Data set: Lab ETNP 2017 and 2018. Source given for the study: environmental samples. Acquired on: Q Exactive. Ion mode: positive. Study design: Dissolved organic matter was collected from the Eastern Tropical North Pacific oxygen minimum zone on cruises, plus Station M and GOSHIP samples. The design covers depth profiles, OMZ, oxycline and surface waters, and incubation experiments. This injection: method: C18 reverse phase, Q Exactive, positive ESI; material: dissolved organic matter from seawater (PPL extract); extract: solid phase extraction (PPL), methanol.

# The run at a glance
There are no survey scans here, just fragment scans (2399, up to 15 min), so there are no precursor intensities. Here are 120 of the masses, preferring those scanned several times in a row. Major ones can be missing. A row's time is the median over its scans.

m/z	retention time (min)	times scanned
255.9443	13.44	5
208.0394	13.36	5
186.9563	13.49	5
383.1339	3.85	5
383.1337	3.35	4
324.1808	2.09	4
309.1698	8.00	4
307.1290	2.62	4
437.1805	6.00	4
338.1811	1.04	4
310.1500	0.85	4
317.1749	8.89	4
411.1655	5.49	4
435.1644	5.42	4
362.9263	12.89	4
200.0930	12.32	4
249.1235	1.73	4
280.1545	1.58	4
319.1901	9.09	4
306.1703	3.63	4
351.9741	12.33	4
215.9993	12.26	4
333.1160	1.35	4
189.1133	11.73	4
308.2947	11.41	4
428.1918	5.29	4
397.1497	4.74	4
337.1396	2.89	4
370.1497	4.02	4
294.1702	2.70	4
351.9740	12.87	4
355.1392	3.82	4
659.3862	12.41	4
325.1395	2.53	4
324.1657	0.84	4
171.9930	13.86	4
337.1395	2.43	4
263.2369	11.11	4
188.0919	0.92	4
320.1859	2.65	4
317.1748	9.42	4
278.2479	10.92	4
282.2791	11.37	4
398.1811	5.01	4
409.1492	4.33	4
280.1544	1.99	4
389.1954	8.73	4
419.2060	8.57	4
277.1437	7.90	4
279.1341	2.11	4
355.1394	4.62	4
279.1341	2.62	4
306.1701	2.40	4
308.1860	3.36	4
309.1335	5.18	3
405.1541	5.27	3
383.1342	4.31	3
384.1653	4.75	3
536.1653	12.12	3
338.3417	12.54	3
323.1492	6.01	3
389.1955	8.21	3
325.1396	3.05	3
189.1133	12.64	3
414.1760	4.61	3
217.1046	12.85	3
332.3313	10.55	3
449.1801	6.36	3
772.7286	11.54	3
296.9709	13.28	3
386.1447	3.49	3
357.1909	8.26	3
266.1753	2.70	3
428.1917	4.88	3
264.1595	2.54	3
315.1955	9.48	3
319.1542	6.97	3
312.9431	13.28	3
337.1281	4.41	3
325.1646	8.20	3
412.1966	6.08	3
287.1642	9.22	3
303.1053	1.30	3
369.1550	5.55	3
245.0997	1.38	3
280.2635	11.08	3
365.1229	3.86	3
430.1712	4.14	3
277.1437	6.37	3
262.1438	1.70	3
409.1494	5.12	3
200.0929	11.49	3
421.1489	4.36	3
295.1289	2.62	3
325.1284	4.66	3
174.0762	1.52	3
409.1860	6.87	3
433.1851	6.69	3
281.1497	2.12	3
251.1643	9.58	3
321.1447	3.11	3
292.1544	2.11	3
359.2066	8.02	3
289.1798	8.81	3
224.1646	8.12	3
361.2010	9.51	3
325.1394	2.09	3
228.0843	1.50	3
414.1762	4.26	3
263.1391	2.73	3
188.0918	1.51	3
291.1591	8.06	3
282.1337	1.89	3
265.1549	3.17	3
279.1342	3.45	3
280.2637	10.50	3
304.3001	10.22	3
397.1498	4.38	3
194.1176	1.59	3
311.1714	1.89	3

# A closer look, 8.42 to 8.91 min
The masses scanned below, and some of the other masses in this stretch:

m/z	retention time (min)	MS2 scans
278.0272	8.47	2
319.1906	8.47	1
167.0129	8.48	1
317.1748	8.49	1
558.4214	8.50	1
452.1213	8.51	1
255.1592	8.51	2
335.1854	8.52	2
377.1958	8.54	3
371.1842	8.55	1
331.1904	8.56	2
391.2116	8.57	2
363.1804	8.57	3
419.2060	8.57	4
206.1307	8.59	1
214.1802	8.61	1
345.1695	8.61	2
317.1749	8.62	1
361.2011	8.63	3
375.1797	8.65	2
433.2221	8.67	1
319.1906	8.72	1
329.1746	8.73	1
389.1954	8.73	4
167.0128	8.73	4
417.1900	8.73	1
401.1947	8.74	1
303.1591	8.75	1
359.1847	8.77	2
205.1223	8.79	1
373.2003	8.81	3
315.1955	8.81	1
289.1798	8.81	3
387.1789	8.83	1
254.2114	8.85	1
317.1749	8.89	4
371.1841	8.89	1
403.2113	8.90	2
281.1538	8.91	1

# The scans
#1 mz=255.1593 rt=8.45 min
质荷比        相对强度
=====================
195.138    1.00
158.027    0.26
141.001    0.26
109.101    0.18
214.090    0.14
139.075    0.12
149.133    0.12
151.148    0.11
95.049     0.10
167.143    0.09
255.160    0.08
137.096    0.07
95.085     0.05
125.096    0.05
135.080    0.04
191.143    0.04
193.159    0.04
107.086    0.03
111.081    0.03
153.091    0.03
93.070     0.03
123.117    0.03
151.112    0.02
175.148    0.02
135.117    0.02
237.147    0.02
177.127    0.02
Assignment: Ion C14H23O4+, likely [M+H]+ of C14H22O4; structure open. Confidence 0.88.
Fragment ions: 95.049 = C6H7O+; 95.085 = C7H11+; 109.101 = C8H13+; 125.096 = C8H13O+; 135.080 = C9H11O+; 137.096 = C9H13O+; 139.075 = C8H11O2+; 149.133 = C11H17+; 151.148 = C11H19+; 167.143 = C11H19O+ (loss of C3H4O3); 195.138 = C12H19O2+ (loss of C2H4O2); 255.160 = C14H23O4+ precursor

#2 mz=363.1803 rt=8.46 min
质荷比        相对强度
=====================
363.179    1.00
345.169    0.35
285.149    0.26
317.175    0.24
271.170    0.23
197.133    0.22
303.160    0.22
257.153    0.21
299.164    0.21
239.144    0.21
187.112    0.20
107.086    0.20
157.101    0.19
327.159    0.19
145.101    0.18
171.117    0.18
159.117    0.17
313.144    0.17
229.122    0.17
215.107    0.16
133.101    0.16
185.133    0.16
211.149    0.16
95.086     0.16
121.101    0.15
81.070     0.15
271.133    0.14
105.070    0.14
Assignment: Ion C20H27O6+, likely [M+H]+ of C20H26O6; structure open. Confidence 0.83.
Fragment ions: 81.070 = C6H9+; 95.086 = C7H11+; 105.070 = C8H9+; 107.086 = C8H11+; 121.101 = C9H13+; 133.101 = C10H13+; 145.101 = C11H13+; 157.101 = C12H13+; 159.117 = C12H15+; 171.117 = C13H15+; 185.133 = C14H17+; 187.112 = C13H15O+; 197.133 = C15H17+; 211.149 = C16H19+; 215.107 = C14H15O2+; 229.122 = C15H17O2+; 239.144 = C17H19O+; 257.153 = C17H21O2+; 271.133 = C17H19O3+ (loss of C3H8O3); 271.170 = C18H23O2+ (loss of C2H4O4); 285.149 = C18H21O3+ (loss of C2H6O3); 299.164 = C19H23O3+ (loss of CH2O2 + H2O); 303.160 = C18H23O4+ (loss of C2H4O2); 313.144 = C19H21O4+; 317.175 = C19H25O4+ (loss of CH2O2); 327.159 = C20H23O4+ (loss of 2 H2O); 345.169 = C20H25O5+ (loss of H2O); 363.179 = C20H27O6+ precursor

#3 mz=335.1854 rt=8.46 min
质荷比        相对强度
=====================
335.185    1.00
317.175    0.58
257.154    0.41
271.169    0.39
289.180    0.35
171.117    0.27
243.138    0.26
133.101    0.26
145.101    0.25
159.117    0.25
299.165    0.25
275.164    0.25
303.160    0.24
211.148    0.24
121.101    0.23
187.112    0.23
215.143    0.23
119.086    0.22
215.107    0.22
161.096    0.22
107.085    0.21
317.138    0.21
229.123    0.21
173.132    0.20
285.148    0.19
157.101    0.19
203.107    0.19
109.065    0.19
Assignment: Ion formula C19H27O5+; adduct and structure open. Confidence 1.00.
Fragment ions: 107.085 = C8H11+; 109.065 = C7H9O+; 119.086 = C9H11+; 121.101 = C9H13+; 133.101 = C10H13+; 145.101 = C11H13+; 157.101 = C12H13+; 159.117 = C12H15+; 161.096 = C11H13O+; 171.117 = C13H15+; 173.132 = C13H17+; 187.112 = C13H15O+; 203.107 = C13H15O2+; 211.148 = C16H19+; 215.107 = C14H15O2+; 215.143 = C15H19O+; 229.123 = C15H17O2+; 243.138 = C16H19O2+ (loss of C3H8O3); 257.154 = C17H21O2+ (loss of C2H6O3); 271.169 = C18H23O2+ (loss of CH2O2 + H2O); 275.164 = C17H23O3+ (loss of C2H4O2); 285.148 = C18H21O3+; 289.180 = C18H25O3+ (loss of CH2O2); 299.165 = C19H23O3+ (loss of 2 H2O); 303.160 = C18H23O4+ (loss of CH4O); 317.175 = C19H25O4+ (loss of H2O); 335.185 = C19H27O5+ precursor

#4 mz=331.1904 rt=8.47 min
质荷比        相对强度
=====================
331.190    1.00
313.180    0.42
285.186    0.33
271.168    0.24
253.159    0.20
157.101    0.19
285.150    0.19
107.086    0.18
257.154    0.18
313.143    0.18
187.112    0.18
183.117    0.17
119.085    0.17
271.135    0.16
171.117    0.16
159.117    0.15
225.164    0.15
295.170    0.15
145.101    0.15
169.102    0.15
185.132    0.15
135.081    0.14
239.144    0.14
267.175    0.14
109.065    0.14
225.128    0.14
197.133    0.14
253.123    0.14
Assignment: Ion formula C20H27O4+; adduct and structure open. Confidence 1.00.
Fragment ions: 107.086 = C8H11+; 109.065 = C7H9O+; 119.085 = C9H11+; 135.081 = C9H11O+; 145.101 = C11H13+; 157.101 = C12H13+; 159.117 = C12H15+; 169.102 = C13H13+; 171.117 = C13H15+; 183.117 = C14H15+; 185.132 = C14H17+; 187.112 = C13H15O+; 197.133 = C15H17+; 225.128 = C16H17O+; 225.164 = C17H21+; 239.144 = C17H19O+ (loss of C3H8O3); 253.123 = C17H17O2+; 253.159 = C18H21O+ (loss of C2H6O3); 257.154 = C17H21O2+ (loss of C3H6O2); 267.175 = C19H23O+ (loss of CH2O2 + H2O); 285.150 = C18H21O3+ (loss of C2H6O); 285.186 = C19H25O2+ (loss of CH2O2); 295.170 = C20H23O2+ (loss of 2 H2O); 313.180 = C20H25O3+ (loss of H2O); 331.190 = C20H27O4+ precursor

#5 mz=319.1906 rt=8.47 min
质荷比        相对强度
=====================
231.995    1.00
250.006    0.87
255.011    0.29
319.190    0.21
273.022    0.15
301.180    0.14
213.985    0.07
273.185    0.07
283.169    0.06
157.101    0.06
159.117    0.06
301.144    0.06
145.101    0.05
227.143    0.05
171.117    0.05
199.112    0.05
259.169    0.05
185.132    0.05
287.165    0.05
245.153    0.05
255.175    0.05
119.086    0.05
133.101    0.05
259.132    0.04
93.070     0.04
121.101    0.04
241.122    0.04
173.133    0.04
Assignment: Ion formula C19H27O4+; adduct and structure open. Some main peaks are unassigned, so the spectrum may be mixed.

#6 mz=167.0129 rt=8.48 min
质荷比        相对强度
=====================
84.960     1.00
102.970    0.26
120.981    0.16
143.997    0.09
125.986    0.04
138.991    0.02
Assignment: Likely inorganic or metal-containing ion. Confidence 0.80.

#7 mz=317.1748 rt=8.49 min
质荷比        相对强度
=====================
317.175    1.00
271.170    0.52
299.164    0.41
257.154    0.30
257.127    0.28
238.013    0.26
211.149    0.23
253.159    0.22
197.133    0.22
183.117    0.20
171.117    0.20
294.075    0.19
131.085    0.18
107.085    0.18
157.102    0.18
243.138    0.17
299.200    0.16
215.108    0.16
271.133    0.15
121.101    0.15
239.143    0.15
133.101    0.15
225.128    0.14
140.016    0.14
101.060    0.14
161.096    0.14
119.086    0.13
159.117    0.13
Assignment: Ion formula C19H25O4+; adduct and structure open. Confidence 1.00.
Fragment ions: 101.060 = C5H9O2+; 107.085 = C8H11+; 119.086 = C9H11+; 121.101 = C9H13+; 131.085 = C10H11+; 133.101 = C10H13+; 157.102 = C12H13+; 159.117 = C12H15+; 161.096 = C11H13O+; 171.117 = C13H15+; 183.117 = C14H15+; 197.133 = C15H17+; 211.149 = C16H19+; 215.108 = C14H15O2+; 225.128 = C16H17O+ (loss of C3H8O3); 239.143 = C17H19O+ (loss of C2H6O3); 243.138 = C16H19O2+ (loss of C3H6O2); 253.159 = C18H21O+ (loss of CH2O2 + H2O); 257.154 = C17H21O2+ (loss of C2H4O2); 271.133 = C17H19O3+ (loss of C2H6O); 271.170 = C18H23O2+ (loss of CH2O2); 299.164 = C19H23O3+ (loss of H2O); 317.175 = C19H25O4+ precursor

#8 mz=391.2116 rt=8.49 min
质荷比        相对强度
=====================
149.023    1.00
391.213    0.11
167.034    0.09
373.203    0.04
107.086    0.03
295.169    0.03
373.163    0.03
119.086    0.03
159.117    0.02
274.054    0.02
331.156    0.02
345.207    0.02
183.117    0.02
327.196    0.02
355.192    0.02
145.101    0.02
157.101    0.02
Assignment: Ion formula C22H31O6+; adduct and structure open. Confidence 1.00.
Fragment ions: 149.023 = C8H5O3+; 167.034 = C8H7O4+; 391.213 = C22H31O6+ precursor

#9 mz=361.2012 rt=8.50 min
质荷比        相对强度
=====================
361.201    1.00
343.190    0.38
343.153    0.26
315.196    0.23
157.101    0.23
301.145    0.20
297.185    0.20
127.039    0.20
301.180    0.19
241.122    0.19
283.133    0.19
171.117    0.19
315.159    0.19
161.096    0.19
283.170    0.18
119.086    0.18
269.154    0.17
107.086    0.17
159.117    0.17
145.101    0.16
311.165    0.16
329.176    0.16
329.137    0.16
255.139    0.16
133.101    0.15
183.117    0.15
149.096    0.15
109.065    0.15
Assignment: Ion formula C21H29O5+; adduct and structure open. Confidence 1.00.
Fragment ions: 107.086 = C8H11+; 109.065 = C7H9O+; 119.086 = C9H11+; 127.039 = C6H7O3+; 133.101 = C10H13+; 145.101 = C11H13+; 149.096 = C10H13O+; 157.101 = C12H13+; 159.117 = C12H15+; 161.096 = C11H13O+; 171.117 = C13H15+; 183.117 = C14H15+; 241.122 = C16H17O2+; 255.139 = C17H19O2+; 269.154 = C18H21O2+ (loss of C3H8O3); 283.133 = C18H19O3+; 283.170 = C19H23O2+ (loss of C2H6O3); 297.185 = C20H25O2+ (loss of CH2O2 + H2O); 301.145 = C18H21O4+ (loss of C3H8O); 301.180 = C19H25O3+ (loss of C2H4O2); 311.165 = C20H23O3+; 315.159 = C19H23O4+ (loss of C2H6O); 315.196 = C20H27O3+ (loss of CH2O2); 329.176 = C20H25O4+ (loss of CH4O); 343.190 = C21H27O4+ (loss of H2O); 361.201 = C21H29O5+ precursor

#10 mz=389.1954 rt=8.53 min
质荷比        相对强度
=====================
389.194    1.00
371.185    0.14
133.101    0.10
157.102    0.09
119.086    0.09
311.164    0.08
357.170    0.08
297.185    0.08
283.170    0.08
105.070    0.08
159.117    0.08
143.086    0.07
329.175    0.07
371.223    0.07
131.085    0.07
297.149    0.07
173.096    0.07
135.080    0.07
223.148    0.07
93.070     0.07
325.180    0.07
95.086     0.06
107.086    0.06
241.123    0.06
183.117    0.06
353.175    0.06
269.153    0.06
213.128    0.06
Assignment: Ion formula C22H29O6+; adduct and structure open. Confidence 1.00.
Fragment ions: 93.070 = C7H9+; 95.086 = C7H11+; 105.070 = C8H9+; 107.086 = C8H11+; 119.086 = C9H11+; 131.085 = C10H11+; 133.101 = C10H13+; 135.080 = C9H11O+; 143.086 = C11H11+; 157.102 = C12H13+; 159.117 = C12H15+; 173.096 = C12H13O+; 183.117 = C14H15+; 213.128 = C15H17O+; 223.148 = C17H19+; 241.123 = C16H17O2+; 269.153 = C18H21O2+; 283.170 = C19H23O2+; 297.149 = C19H21O3+ (loss of C3H8O3); 297.185 = C20H25O2+ (loss of C2H4O4); 311.164 = C20H23O3+ (loss of C2H6O3); 325.180 = C21H25O3+ (loss of CH2O2 + H2O); 329.175 = C20H25O4+ (loss of C2H4O2); 353.175 = C22H25O4+ (loss of 2 H2O); 357.170 = C21H25O5+ (loss of CH4O); 371.185 = C22H27O5+ (loss of H2O); 389.194 = C22H29O6+ precursor

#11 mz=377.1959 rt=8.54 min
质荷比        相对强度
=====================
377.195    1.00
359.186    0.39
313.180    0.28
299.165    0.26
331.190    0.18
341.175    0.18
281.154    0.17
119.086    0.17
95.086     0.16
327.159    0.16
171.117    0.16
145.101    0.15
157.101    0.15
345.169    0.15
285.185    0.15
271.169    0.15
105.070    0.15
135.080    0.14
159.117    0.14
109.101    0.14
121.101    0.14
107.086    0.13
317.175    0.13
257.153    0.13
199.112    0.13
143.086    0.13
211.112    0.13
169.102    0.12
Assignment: Ion formula C21H29O6+; adduct and structure open. Confidence 1.00.
Fragment ions: 95.086 = C7H11+; 105.070 = C8H9+; 107.086 = C8H11+; 109.101 = C8H13+; 119.086 = C9H11+; 121.101 = C9H13+; 135.080 = C9H11O+; 143.086 = C11H11+; 145.101 = C11H13+; 157.101 = C12H13+; 159.117 = C12H15+; 169.102 = C13H13+; 171.117 = C13H15+; 199.112 = C14H15O+; 211.112 = C15H15O+; 257.153 = C17H21O2+; 271.169 = C18H23O2+; 281.154 = C19H21O2+; 285.185 = C19H25O2+ (loss of C2H4O4); 299.165 = C19H23O3+ (loss of C2H6O3); 313.180 = C20H25O3+ (loss of CH2O2 + H2O); 317.175 = C19H25O4+ (loss of C2H4O2); 327.159 = C20H23O4+; 331.190 = C20H27O4+ (loss of CH2O2); 341.175 = C21H25O4+ (loss of 2 H2O); 345.169 = C20H25O5+ (loss of CH4O); 359.186 = C21H27O5+ (loss of H2O); 377.195 = C21H29O6+ precursor

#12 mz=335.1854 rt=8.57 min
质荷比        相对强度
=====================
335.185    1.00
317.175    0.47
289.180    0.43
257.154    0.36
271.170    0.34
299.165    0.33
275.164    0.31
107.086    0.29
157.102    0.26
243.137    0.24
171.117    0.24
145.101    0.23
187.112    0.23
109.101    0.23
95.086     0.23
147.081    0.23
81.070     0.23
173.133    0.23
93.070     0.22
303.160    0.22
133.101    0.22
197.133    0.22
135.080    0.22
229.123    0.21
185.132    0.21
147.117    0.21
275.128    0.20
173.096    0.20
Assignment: Ion formula C19H27O5+; adduct and structure open. Confidence 1.00.
Fragment ions: 81.070 = C6H9+; 93.070 = C7H9+; 95.086 = C7H11+; 107.086 = C8H11+; 109.101 = C8H13+; 133.101 = C10H13+; 135.080 = C9H11O+; 145.101 = C11H13+; 147.081 = C10H11O+; 147.117 = C11H15+; 157.102 = C12H13+; 171.117 = C13H15+; 173.096 = C12H13O+; 173.133 = C13H17+; 185.132 = C14H17+; 187.112 = C13H15O+; 197.133 = C15H17+; 229.123 = C15H17O2+; 243.137 = C16H19O2+ (loss of C3H8O3); 257.154 = C17H21O2+ (loss of C2H6O3); 271.170 = C18H23O2+ (loss of CH2O2 + H2O); 275.128 = C16H19O4+ (loss of C3H8O); 275.164 = C17H23O3+ (loss of C2H4O2); 289.180 = C18H25O3+ (loss of CH2O2); 299.165 = C19H23O3+ (loss of 2 H2O); 303.160 = C18H23O4+ (loss of CH4O); 317.175 = C19H25O4+ (loss of H2O); 335.185 = C19H27O5+ precursor

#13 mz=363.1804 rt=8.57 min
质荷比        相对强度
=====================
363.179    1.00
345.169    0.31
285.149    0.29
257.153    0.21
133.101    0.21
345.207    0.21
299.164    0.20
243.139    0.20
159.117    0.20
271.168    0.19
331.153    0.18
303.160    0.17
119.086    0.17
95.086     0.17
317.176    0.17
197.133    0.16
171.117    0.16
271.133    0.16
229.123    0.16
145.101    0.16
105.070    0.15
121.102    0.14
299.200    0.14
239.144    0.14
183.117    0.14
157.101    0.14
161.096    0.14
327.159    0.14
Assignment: Ion C20H27O6+, likely [M+H]+ of C20H26O6; structure open. Confidence 0.78.
Fragment ions: 95.086 = C7H11+; 105.070 = C8H9+; 119.086 = C9H11+; 121.102 = C9H13+; 133.101 = C10H13+; 145.101 = C11H13+; 157.101 = C12H13+; 159.117 = C12H15+; 161.096 = C11H13O+; 171.117 = C13H15+; 183.117 = C14H15+; 197.133 = C15H17+; 229.123 = C15H17O2+; 239.144 = C17H19O+; 243.139 = C16H19O2+; 257.153 = C17H21O2+; 271.133 = C17H19O3+ (loss of C3H8O3); 285.149 = C18H21O3+ (loss of C2H6O3); 299.164 = C19H23O3+ (loss of CH2O2 + H2O); 303.160 = C18H23O4+ (loss of C2H4O2); 317.176 = C19H25O4+ (loss of CH2O2); 327.159 = C20H23O4+ (loss of 2 H2O); 345.169 = C20H25O5+ (loss of H2O); 363.179 = C20H27O6+ precursor

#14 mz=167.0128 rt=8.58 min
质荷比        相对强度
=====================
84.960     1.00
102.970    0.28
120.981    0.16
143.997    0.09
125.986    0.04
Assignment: Likely inorganic or metal-containing ion. Confidence 0.80.

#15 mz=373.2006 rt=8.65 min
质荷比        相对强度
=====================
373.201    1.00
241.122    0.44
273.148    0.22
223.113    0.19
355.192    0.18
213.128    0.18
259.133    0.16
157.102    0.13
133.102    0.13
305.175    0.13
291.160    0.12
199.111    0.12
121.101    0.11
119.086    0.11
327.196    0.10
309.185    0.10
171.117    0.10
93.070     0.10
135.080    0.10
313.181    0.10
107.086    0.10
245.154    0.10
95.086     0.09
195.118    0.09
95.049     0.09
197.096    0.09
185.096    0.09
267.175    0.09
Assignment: Tentative composition C22H29O5+. Confidence 0.84.
Fragment ions: 93.070 = C7H9+; 95.049 = C6H7O+; 95.086 = C7H11+; 107.086 = C8H11+; 119.086 = C9H11+; 121.101 = C9H13+; 133.102 = C10H13+; 135.080 = C9H11O+; 157.102 = C12H13+; 171.117 = C13H15+; 185.096 = C13H13O+; 195.118 = C15H15+; 197.096 = C14H13O+; 199.111 = C14H15O+; 213.128 = C15H17O+; 223.113 = C16H15O+; 241.122 = C16H17O2+; 245.154 = C16H21O2+; 259.133 = C16H19O3+; 267.175 = C19H23O+; 291.160 = C17H23O4+ (loss of C5H6O); 305.175 = C18H25O4+ (loss of C4H4O); 309.185 = C21H25O2+ (loss of CH2O2 + H2O); 313.181 = C20H25O3+ (loss of C2H4O2); 327.196 = C21H27O3+ (loss of CH2O2); 355.192 = C22H27O4+ (loss of H2O); 373.201 = C22H29O5+ precursor

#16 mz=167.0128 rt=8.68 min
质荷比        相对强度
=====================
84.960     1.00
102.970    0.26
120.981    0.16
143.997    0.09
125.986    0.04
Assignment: Likely inorganic or metal-containing ion. Confidence 0.80.

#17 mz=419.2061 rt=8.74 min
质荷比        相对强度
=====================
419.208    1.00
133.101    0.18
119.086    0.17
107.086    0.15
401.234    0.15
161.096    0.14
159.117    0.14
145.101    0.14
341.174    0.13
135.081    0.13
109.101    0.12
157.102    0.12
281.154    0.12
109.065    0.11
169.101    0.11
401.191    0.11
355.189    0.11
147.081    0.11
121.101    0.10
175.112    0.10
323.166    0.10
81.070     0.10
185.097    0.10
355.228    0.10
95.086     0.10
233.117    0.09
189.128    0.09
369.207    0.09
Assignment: Tentative composition C23H31O7+. Confidence 0.82.
Fragment ions: 81.070 = C6H9+; 95.086 = C7H11+; 107.086 = C8H11+; 109.065 = C7H9O+; 109.101 = C8H13+; 119.086 = C9H11+; 121.101 = C9H13+; 133.101 = C10H13+; 135.081 = C9H11O+; 145.101 = C11H13+; 147.081 = C10H11O+; 157.102 = C12H13+; 159.117 = C12H15+; 161.096 = C11H13O+; 169.101 = C13H13+; 175.112 = C12H15O+; 185.097 = C13H13O+; 189.128 = C13H17O+; 233.117 = C14H17O3+; 281.154 = C19H21O2+; 341.174 = C21H25O4+ (loss of C2H6O3); 355.189 = C22H27O4+ (loss of CH2O2 + H2O); 419.208 = C23H31O7+ precursor

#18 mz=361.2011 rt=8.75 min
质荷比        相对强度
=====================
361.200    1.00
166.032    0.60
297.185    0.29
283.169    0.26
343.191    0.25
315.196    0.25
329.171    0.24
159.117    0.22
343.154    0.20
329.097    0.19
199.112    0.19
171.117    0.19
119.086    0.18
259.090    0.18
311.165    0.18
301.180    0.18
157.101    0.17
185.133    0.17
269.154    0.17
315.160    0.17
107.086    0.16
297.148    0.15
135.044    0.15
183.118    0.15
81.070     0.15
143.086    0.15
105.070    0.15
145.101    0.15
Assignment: Ion formula C21H29O5+; adduct and structure open. Confidence 0.99.
Candidates for C21H28O5 [M+H]+, with the chance of each: Cortisone, CC12CCC(=O)C=C1CCC1C2C(=O)CC2(C)C1CCC2(O)C(=O)CO: 0.04; 15-Methoxymkapwanin, COC1C=C(CCC2(C)C(C)CCC34COC(=O)C3=CCCC42)C(=O)O1: 0.04; COC1C=C(CCC2(C)C(C)CC3OC(=O)C4=CCCC2C43C)C(=O)O1: 0.04; something else: 0.88
Fragment ions: 81.070 = C6H9+; 105.070 = C8H9+; 107.086 = C8H11+; 119.086 = C9H11+; 135.044 = C8H7O2+; 143.086 = C11H11+; 145.101 = C11H13+; 157.101 = C12H13+; 159.117 = C12H15+; 171.117 = C13H15+; 183.118 = C14H15+; 185.133 = C14H17+; 199.112 = C14H15O+; 269.154 = C18H21O2+ (loss of C3H8O3); 283.169 = C19H23O2+ (loss of C2H6O3); 297.148 = C19H21O3+; 297.185 = C20H25O2+ (loss of CH2O2 + H2O); 301.180 = C19H25O3+ (loss of C2H4O2); 311.165 = C20H23O3+; 315.160 = C19H23O4+ (loss of C2H6O); 315.196 = C20H27O3+ (loss of CH2O2); 343.191 = C21H27O4+ (loss of H2O); 361.200 = C21H29O5+ precursor

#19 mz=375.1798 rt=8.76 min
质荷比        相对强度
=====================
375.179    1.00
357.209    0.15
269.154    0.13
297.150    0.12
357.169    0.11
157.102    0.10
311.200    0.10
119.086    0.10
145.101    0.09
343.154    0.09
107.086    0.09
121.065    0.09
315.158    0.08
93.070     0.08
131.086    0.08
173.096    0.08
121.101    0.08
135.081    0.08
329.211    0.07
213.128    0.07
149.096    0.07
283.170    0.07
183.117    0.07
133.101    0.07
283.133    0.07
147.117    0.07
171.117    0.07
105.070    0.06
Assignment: Ion formula C21H27O6+; adduct and structure open. Confidence 1.00.
Fragment ions: 93.070 = C7H9+; 105.070 = C8H9+; 107.086 = C8H11+; 119.086 = C9H11+; 121.065 = C8H9O+; 121.101 = C9H13+; 131.086 = C10H11+; 133.101 = C10H13+; 135.081 = C9H11O+; 145.101 = C11H13+; 147.117 = C11H15+; 149.096 = C10H13O+; 157.102 = C12H13+; 171.117 = C13H15+; 173.096 = C12H13O+; 183.117 = C14H15+; 213.128 = C15H17O+; 269.154 = C18H21O2+; 283.133 = C18H19O3+ (loss of C3H8O3); 283.170 = C19H23O2+ (loss of C2H4O4); 297.150 = C19H21O3+ (loss of C2H6O3); 315.158 = C19H23O4+ (loss of C2H4O2); 343.154 = C20H23O5+ (loss of CH4O); 357.169 = C21H25O5+ (loss of H2O); 375.179 = C21H27O6+ precursor

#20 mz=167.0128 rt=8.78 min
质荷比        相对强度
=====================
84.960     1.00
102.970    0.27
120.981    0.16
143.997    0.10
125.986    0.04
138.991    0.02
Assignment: Likely inorganic or metal-containing ion. Confidence 0.80.

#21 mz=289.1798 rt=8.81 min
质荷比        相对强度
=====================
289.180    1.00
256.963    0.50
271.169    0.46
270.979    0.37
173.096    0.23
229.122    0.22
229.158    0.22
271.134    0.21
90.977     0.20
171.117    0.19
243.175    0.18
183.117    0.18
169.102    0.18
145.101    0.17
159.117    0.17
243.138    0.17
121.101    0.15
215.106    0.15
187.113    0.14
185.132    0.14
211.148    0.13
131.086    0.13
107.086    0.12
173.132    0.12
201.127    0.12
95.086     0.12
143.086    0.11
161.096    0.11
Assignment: Ion formula C18H25O3+; adduct and structure open. Confidence 1.00.
Fragment ions: 95.086 = C7H11+; 107.086 = C8H11+; 121.101 = C9H13+; 131.086 = C10H11+; 143.086 = C11H11+; 145.101 = C11H13+; 159.117 = C12H15+; 161.096 = C11H13O+; 169.102 = C13H13+; 171.117 = C13H15+; 173.096 = C12H13O+; 173.132 = C13H17+; 183.117 = C14H15+; 185.132 = C14H17+; 187.113 = C13H15O+; 201.127 = C14H17O+ (loss of C4H8O2); 211.148 = C16H19+ (loss of C2H6O3); 215.106 = C14H15O2+ (loss of C4H10O); 229.122 = C15H17O2+ (loss of C3H8O); 229.158 = C16H21O+ (loss of C2H4O2); 243.138 = C16H19O2+ (loss of C2H6O); 243.175 = C17H23O+ (loss of CH2O2); 271.169 = C18H23O2+ (loss of H2O); 289.180 = C18H25O3+ precursor

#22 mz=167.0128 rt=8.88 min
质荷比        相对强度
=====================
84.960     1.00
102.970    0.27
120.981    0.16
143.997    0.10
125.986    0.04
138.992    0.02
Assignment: Likely inorganic or metal-containing ion. Confidence 0.80.

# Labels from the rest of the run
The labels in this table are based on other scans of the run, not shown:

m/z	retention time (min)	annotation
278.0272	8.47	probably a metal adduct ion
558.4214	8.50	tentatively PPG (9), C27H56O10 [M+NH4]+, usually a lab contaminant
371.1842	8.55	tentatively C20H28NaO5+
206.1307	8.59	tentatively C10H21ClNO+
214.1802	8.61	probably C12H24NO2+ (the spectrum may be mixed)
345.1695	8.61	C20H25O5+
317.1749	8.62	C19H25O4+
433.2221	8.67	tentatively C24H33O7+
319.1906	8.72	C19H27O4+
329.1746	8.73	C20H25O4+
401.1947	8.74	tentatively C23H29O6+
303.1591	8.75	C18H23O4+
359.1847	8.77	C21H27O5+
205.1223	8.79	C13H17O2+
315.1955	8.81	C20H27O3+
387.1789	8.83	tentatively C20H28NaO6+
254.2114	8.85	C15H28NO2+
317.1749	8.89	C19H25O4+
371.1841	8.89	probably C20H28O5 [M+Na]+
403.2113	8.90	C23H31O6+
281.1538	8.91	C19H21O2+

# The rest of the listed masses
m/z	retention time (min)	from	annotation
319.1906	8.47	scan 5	probably C19H27O4+ (the spectrum may be mixed)
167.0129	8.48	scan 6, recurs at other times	probably an inorganic or metal-containing ion (perhaps background, or a peak's tail)
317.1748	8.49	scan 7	C19H25O4+
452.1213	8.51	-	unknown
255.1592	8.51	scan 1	probably C14H22O4 [M+H]+
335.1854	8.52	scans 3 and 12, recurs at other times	C19H27O5+ (perhaps background, or a peak's tail)
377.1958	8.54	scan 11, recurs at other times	C21H29O6+ (perhaps background, or a peak's tail)
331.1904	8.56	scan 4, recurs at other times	C20H27O4+ (perhaps background, or a peak's tail)
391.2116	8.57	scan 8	C22H31O6+
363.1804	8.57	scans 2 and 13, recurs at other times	probably C20H26O6 [M+H]+ (perhaps background, or a peak's tail)
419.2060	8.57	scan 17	tentatively C23H31O7+
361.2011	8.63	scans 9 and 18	C21H29O5+
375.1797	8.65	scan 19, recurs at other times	C21H27O6+ (perhaps background, or a peak's tail)
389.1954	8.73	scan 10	C22H29O6+
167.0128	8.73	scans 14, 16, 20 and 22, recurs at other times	probably an inorganic or metal-containing ion (perhaps background, or a peak's tail)
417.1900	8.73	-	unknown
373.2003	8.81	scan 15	tentatively C22H29O5+
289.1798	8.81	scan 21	C18H25O3+